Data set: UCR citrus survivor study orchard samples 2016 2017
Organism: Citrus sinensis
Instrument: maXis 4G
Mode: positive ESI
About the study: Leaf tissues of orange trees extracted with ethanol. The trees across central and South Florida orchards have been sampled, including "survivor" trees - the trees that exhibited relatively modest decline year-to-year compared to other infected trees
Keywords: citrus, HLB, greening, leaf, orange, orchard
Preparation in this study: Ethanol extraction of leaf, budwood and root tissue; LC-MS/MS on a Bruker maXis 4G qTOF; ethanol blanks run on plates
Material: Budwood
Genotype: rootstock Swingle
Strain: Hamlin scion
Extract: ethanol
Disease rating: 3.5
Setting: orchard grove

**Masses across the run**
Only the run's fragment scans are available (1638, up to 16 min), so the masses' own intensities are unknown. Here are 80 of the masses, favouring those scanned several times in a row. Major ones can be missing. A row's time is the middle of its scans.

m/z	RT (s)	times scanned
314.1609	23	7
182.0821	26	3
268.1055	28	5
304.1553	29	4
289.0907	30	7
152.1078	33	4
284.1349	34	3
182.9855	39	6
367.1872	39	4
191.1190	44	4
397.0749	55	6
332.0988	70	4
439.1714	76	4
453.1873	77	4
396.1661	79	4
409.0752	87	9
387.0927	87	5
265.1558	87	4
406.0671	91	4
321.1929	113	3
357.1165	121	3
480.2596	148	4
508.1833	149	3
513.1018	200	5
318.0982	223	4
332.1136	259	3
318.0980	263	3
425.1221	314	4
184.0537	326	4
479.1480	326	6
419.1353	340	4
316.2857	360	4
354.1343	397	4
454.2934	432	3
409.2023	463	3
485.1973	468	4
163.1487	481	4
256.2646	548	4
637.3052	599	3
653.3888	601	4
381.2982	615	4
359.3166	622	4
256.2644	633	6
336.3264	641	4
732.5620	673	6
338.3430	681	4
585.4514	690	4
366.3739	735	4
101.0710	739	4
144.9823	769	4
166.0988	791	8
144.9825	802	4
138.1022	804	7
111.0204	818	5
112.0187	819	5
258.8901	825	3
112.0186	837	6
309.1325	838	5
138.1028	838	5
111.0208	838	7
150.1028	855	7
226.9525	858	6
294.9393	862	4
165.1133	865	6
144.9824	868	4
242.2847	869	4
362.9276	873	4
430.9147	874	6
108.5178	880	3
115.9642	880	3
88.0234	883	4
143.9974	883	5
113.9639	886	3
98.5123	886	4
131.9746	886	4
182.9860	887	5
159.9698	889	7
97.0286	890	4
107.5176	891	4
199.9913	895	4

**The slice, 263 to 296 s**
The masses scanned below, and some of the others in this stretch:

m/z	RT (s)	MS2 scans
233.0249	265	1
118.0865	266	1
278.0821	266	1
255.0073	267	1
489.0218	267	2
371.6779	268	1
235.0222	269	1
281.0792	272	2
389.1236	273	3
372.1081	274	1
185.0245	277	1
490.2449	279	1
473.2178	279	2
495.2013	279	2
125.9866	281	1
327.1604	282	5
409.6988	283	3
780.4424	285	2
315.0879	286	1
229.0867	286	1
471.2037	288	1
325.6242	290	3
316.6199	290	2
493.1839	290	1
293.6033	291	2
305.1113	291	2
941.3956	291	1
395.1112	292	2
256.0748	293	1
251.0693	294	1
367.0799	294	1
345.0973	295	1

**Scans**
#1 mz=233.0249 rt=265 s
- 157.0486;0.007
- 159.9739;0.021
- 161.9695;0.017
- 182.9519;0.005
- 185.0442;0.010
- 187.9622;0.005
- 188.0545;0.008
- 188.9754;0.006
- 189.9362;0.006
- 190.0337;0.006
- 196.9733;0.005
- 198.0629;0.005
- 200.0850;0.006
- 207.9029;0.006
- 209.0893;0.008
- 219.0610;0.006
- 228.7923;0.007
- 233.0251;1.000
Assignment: Tentative composition C9H11Cl2N2O+.

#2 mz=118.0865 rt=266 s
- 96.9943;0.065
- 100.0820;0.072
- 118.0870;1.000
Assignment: Tentative composition C5H12NO2+. A better scan would help confirm this.

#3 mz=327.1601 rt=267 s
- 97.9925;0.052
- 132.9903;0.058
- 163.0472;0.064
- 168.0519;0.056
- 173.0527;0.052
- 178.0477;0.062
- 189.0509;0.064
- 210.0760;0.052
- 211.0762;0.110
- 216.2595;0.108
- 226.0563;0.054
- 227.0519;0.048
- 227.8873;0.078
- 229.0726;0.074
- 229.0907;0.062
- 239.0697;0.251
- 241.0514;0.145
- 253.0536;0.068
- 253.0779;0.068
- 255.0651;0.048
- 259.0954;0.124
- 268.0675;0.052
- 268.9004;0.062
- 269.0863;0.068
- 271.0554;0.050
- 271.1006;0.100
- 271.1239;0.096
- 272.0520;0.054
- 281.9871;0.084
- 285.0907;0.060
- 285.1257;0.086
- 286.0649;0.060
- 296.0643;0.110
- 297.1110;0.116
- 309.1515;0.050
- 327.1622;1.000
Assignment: Tentative composition C20H23O4+.

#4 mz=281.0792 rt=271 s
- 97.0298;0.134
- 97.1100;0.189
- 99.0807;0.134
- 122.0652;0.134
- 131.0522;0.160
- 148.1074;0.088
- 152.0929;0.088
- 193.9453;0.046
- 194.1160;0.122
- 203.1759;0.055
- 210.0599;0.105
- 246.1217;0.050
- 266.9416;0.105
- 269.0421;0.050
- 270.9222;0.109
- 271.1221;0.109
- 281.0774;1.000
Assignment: The ion is C15H14NaO4+. This ion alone may not settle the call.

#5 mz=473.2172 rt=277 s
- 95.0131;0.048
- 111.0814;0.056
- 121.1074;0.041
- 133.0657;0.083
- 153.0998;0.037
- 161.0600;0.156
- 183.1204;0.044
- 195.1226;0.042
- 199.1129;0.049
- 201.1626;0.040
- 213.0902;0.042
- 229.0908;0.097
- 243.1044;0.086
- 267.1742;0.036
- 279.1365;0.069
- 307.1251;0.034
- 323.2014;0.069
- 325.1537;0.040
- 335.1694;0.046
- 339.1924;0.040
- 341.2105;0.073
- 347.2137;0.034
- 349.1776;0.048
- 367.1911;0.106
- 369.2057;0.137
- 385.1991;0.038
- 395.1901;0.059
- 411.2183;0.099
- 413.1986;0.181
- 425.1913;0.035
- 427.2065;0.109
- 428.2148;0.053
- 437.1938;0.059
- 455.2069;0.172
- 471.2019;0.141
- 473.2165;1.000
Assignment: Ion C26H33O8+, likely [M+H]+ of C26H32O8; structure open. (p = 0.80).
Candidates for C26H32O8 [M+H]+, with the chance of each: 0.20 CC1(C)OC2CC(=O)OCC23C1CC(O)C1(C)C3CCC2(C)C(c3ccoc3)OC(=O)C3OC321 | 0.07 Isoobacunoic acid, CC1(C)OC(CC(=O)O)C2(C)C1CC(=O)C1(C)C2CCC2(C)C(c3ccoc3)OC(=O)C3OC321 | 0.06 berkeleyacetal A, COC(=O)C12C(=O)C(C)OC3OC(=O)C(C)(CC4C(C)=C5CC(=O)OC(C)(C)C5=CCC41C)C32 | 0.67 none of these
Peak assignments: 95.0131 = C5H3O2+ | 111.0814 = C7H11O+ | 133.0657 = C9H9O+ | 161.0600 = C10H9O2+ | 195.1226 = C8H19O5+ | 199.1129 = C14H15O+ | 201.1626 = C15H21+ | 213.0902 = C14H13O2+ | 229.0908 = C7H17O8+ | 267.1742 = C19H23O+ | 279.1365 = C19H19O2+ | 323.2014 = C22H27O2+ | 335.1694 = C15H27O8+ | 341.2105 = C22H29O3+ | 349.1776 = C23H25O3+ | 367.1911 = C23H27O4+ | 369.2057 = C23H29O4+ | 385.1991 = C23H29O5+ (loss of C3H4O3) | 411.2183 = C25H31O5+ (loss of CH2O3) | 413.1986 = C24H29O6+ (loss of C2H4O2) | 437.1938 = C26H29O6+ (loss of 2 H2O) | 455.2069 = C26H31O7+ (loss of H2O) | 473.2165 = precursor

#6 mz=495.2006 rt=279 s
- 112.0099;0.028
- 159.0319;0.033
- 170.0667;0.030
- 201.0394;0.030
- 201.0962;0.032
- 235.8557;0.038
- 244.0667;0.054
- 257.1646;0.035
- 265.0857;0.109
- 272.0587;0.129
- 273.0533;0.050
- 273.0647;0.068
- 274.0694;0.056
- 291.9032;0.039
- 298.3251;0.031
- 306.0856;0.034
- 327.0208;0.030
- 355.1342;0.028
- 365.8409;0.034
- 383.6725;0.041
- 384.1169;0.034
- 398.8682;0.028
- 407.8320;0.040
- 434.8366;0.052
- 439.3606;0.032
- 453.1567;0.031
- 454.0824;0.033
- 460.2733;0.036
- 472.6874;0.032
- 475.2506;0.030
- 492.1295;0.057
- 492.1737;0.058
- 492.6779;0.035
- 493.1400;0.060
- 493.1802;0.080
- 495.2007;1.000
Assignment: Elutes with scan 5, and the two masses fit one molecule, C26H32O8, as [M+H]+ there and [M+Na]+ here. So this ion is probably C26H32NaO8+.

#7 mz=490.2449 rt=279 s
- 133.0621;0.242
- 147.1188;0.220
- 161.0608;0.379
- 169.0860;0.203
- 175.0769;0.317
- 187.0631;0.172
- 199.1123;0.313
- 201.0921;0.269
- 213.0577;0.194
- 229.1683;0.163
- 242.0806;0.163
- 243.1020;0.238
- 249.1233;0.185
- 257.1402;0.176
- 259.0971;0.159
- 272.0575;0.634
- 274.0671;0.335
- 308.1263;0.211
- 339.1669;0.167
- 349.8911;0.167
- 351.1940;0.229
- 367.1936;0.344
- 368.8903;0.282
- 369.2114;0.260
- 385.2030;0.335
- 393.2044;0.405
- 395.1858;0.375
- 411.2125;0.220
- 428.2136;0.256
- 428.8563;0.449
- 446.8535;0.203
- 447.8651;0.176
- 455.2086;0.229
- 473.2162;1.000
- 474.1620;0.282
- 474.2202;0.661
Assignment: Appears at about the same time as scan 5, and together they fit one molecule, C26H32O8, as [M+H]+ there and [M+NH4]+ here. The ion is then C26H36NO8+.
Peak assignments: 161.0608 = C10H9O2+ | 169.0860 = C9H13O3+ | 175.0769 = C11H11O2+ | 199.1123 = C14H15O+ | 201.0921 = C13H13O2+ | 242.0806 = C14H12NO3+ | 243.1020 = C15H15O3+ | 257.1402 = C13H21O5+ | 259.0971 = C15H15O4+ | 272.0575 = C14H10NO5+ | 351.1940 = C23H27O3+ | 367.1936 = C23H27O4+ | 385.2030 = C23H29O5+ | 393.2044 = C25H29O4+ | 395.1858 = C24H27O5+ | 455.2086 = C26H31O7+ (loss of H2O + NH3) | 473.2162 = C26H33O8+ (loss of NH3)

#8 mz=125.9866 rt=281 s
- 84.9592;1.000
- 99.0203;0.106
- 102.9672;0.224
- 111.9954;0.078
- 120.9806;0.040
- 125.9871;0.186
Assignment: Probably not a sample metabolite as such: calcium adduct ion, CaC3H4NO2+. (p = 0.85)

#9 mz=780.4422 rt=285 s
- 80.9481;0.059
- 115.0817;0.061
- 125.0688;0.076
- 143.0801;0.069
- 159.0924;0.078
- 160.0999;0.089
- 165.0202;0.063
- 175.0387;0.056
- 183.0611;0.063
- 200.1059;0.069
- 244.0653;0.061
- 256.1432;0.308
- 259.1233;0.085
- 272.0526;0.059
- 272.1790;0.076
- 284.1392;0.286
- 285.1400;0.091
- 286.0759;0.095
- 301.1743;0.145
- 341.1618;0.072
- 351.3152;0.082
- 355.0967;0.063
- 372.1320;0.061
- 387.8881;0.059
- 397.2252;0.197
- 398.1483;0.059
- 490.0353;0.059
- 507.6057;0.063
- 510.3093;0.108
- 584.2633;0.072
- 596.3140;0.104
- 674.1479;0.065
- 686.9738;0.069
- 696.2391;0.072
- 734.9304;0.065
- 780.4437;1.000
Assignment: Ion C39H58N9O8+, likely [M+H]+ of C39H57N9O8; structure open. A better scan would help confirm this. (p = 0.90).
Peak assignments: 159.0924 = C10H11N2+ | 175.0387 = C10H7O3+ | 183.0611 = C4H11N2O6+ | 351.3152 = C20H39N4O+ | 584.2633 = C26H34N9O7+ | 780.4437 = precursor

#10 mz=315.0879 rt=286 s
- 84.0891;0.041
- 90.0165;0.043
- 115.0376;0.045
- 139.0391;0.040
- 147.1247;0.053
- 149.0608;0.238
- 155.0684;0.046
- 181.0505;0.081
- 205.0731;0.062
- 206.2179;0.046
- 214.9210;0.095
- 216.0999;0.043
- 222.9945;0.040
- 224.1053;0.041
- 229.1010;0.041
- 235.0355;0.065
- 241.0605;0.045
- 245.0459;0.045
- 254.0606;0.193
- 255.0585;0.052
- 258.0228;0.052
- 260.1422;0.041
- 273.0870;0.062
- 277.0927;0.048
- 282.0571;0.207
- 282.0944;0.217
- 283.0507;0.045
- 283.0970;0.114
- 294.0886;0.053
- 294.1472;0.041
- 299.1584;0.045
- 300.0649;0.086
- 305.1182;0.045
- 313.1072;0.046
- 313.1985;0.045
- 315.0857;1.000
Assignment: Tentative composition C17H15O6+.

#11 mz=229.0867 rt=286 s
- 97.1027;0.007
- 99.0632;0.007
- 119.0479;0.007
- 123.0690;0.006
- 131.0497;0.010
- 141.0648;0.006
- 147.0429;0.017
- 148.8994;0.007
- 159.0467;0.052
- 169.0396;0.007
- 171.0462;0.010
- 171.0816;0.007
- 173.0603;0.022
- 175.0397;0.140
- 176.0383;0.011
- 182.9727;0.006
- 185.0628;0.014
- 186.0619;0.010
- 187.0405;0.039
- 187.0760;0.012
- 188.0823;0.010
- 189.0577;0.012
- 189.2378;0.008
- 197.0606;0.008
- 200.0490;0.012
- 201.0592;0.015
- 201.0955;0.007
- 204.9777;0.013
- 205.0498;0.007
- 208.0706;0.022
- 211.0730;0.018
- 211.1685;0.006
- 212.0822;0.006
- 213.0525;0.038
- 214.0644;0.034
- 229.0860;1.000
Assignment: Ion C14H13O3+, likely [M+H]+ of C14H12O3; structure open. (p = 0.79). Likely class: Coumarins and derivatives. A better scan would help confirm this.
Candidates for C14H12O3 [M+H]+, with the chance of each: 0.08 Seselin, CC1(C)C=Cc2c(ccc3ccc(=O)oc23)O1 | 0.07 angenomalin, C=C(C)C1Cc2c(ccc3ccc(=O)oc23)O1 | 0.85 none of these
Peak assignments: 119.0479 = C8H7O+ | 131.0497 = C9H7O+ (loss of C5H6O2) | 147.0429 = C9H7O2+ (loss of C5H6O) | 171.0816 = C12H11O+ (loss of C2H2O2) | 173.0603 = C11H9O2+ (loss of C3H4O) | 175.0397 = C10H7O3+ (loss of C4H6) | 187.0405 = C11H7O3+ (loss of C3H6) | 187.0760 = C12H11O2+ (loss of C2H2O) | 197.0606 = C13H9O2+ (loss of CH4O) | 229.0860 = precursor

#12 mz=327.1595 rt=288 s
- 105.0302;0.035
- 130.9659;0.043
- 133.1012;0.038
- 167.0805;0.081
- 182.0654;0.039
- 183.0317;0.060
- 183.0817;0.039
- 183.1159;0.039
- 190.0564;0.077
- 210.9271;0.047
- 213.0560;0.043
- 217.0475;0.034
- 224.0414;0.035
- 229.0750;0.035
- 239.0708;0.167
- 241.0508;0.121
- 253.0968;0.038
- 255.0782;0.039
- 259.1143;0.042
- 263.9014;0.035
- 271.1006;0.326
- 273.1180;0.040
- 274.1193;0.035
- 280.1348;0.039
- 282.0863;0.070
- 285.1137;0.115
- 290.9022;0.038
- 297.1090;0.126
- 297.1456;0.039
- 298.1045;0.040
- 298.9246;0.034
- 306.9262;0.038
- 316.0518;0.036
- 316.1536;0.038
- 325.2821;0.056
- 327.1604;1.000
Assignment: Tentative composition C20H23O4+.

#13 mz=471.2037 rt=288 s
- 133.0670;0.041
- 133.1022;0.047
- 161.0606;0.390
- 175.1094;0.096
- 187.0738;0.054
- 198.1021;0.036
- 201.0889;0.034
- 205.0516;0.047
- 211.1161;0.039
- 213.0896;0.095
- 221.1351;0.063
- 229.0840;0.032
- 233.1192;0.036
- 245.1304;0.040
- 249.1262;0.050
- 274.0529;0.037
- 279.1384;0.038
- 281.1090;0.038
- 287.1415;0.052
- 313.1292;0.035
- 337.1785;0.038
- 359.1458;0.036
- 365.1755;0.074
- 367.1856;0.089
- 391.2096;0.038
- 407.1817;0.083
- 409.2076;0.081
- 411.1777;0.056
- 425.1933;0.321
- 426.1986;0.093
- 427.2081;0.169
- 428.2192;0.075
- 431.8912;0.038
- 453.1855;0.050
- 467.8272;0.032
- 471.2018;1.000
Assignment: [M+H]+ of C26H30O8; probably Limonin, CC1(C)OC2CC(=O)OCC23C1CC(=O)C1(C)C3CCC2(C)C(c3ccoc3)OC(=O)C3OC321 or a near isomer. (p = 0.90).
Candidates for C26H30O8 [M+H]+, with the chance of each: 0.34 Limonin, CC1(C)OC2CC(=O)OCC23C1CC(=O)C1(C)C3CCC2(C)C(c3ccoc3)OC(=O)C3OC321 | 0.17 CC1(C)OC2CC(=O)OCC23C1CC(=O)C1(C)C3CCC2(C)C(c3ccco3)OC(=O)C3OC321 | 0.06 CC1(C)OC2CCC(=O)OC23C1CC(=O)C1(C)C3CCC2(C)C(c3ccoc3)OC(=O)C3OC321 | 0.05 CC1(C)OC2CC(=O)OCC23C1C(=O)CC1(C)C3CCC2(C)C(c3ccoc3)OC(=O)C3OC321 | 0.04 CC1(O)CC2CC(=O)OCC23C1CC(=O)C1(C)C3CCC2(C)C(c3ccoc3)OC(=O)C3OC321 | 0.34 none of these
Peak assignments: 133.1022 = C10H13+ | 161.0606 = C10H9O2+ | 205.0516 = C11H9O4+ | 211.1161 = C8H19O6+ | 213.0896 = C14H13O2+ | 233.1192 = C14H17O3+ | 249.1262 = C18H17O+ | 279.1384 = C19H19O2+ | 287.1415 = C21H19O+ | 313.1292 = C15H21O7+ | 337.1785 = C22H25O3+ | 365.1755 = C23H25O4+ | 411.1777 = C24H27O6+ (loss of C2H4O2) | 425.1933 = C25H29O6+ (loss of CH2O2) | 471.2018 = precursor

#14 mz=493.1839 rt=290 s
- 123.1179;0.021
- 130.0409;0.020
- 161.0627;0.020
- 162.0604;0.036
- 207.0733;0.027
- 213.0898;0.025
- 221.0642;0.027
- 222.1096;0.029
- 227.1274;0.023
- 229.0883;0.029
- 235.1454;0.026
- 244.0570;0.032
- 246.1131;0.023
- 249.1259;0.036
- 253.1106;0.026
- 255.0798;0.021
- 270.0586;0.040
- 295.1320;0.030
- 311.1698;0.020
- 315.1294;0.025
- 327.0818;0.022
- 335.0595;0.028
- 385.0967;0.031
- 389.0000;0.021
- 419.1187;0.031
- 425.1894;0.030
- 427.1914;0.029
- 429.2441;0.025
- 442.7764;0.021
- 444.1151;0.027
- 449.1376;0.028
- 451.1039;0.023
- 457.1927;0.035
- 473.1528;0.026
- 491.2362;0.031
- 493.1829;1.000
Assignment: Elutes with scan 13, and the two masses fit one molecule, C26H30O8, as [M+H]+ there and [M+Na]+ here. The ion is then C26H30NaO8+.

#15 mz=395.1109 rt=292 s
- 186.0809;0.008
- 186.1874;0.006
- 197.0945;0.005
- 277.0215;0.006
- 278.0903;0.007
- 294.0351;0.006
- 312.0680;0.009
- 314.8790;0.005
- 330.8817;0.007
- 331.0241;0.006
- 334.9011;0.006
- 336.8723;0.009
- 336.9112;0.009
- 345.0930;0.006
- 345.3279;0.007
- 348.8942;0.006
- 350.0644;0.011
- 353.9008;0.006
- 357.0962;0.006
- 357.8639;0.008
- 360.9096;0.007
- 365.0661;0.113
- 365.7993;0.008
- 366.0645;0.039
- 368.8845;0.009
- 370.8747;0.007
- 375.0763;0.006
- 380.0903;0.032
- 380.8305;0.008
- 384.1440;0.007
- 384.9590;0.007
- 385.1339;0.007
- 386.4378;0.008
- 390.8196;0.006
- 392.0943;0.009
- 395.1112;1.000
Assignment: Tentative composition C20H20NaO7+. (p = 0.69).
Peak assignments: 197.0945 = C12H14NaO+ | 345.0930 = C16H18NaO7+ (loss of C4H2) | 365.0661 = C18H14NaO7+ (loss of C2H6) | 395.1112 = precursor

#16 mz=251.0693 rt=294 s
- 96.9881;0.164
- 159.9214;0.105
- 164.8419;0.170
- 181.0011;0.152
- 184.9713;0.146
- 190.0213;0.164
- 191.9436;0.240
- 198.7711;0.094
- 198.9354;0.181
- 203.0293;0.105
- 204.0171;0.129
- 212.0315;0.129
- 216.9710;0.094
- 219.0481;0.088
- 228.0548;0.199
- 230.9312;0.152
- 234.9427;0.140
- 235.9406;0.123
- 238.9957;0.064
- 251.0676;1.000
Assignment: The ion is C14H12NaO3+. This ion alone may not settle the call. Much of the strong signal is not assigned to this ion.

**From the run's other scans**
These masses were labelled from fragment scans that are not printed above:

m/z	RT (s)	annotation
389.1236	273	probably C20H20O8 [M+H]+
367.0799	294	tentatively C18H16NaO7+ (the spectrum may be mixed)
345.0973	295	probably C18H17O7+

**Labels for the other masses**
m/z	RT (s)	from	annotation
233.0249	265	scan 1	tentatively C9H11Cl2N2O+
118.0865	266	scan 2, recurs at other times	tentatively C5H12NO2+ (perhaps background, or a peak's tail)
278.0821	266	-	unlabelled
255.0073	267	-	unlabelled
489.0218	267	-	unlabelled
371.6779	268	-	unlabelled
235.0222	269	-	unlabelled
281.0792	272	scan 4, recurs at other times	probably C15H14NaO4+ (perhaps background, or a peak's tail)
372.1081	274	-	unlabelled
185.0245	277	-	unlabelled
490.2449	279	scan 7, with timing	probably [M+NH4]+ of the molecule that gives 473.2178 (C26H32O8)
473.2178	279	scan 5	probably C26H32O8 [M+H]+
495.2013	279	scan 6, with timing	probably [M+Na]+ of the molecule that gives 473.2178 (C26H32O8)
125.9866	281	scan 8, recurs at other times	probably a calcium adduct ion (perhaps background, or a peak's tail)
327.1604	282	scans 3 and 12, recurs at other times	tentatively C20H23O4+ (perhaps background, or a peak's tail)
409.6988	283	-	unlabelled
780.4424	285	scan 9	probably C39H57N9O8 [M+H]+
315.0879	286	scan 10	tentatively C17H15O6+
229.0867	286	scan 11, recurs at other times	probably C14H12O3 [M+H]+ (perhaps background, or a peak's tail)
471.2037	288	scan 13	likely Limonin or an isomer, C26H30O8 [M+H]+
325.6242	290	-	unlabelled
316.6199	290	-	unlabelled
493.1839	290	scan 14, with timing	probably [M+Na]+ of the molecule that gives 471.2037 (likely Limonin or an isomer)
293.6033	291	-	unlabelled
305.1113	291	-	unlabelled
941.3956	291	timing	probably [2M+H]+ of the molecule that gives 471.2037 (likely Limonin or an isomer)
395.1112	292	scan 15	tentatively C20H20NaO7+
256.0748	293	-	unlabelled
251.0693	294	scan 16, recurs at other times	probably C14H12NaO3+ (the spectrum may be mixed) (perhaps background, or a peak's tail)

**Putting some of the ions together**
- At 279 s, 3 masses probably come from one molecule, C26H32O8: 473.2178 [M+H]+, 495.2013 [M+Na]+ and 490.2449 [M+NH4]+.
- At 288 s, 3 masses probably come from one molecule, likely Limonin or an isomer (C26H30O8): 471.2037 [M+H]+, 493.1839 [M+Na]+ and 941.3956 [2M+H]+.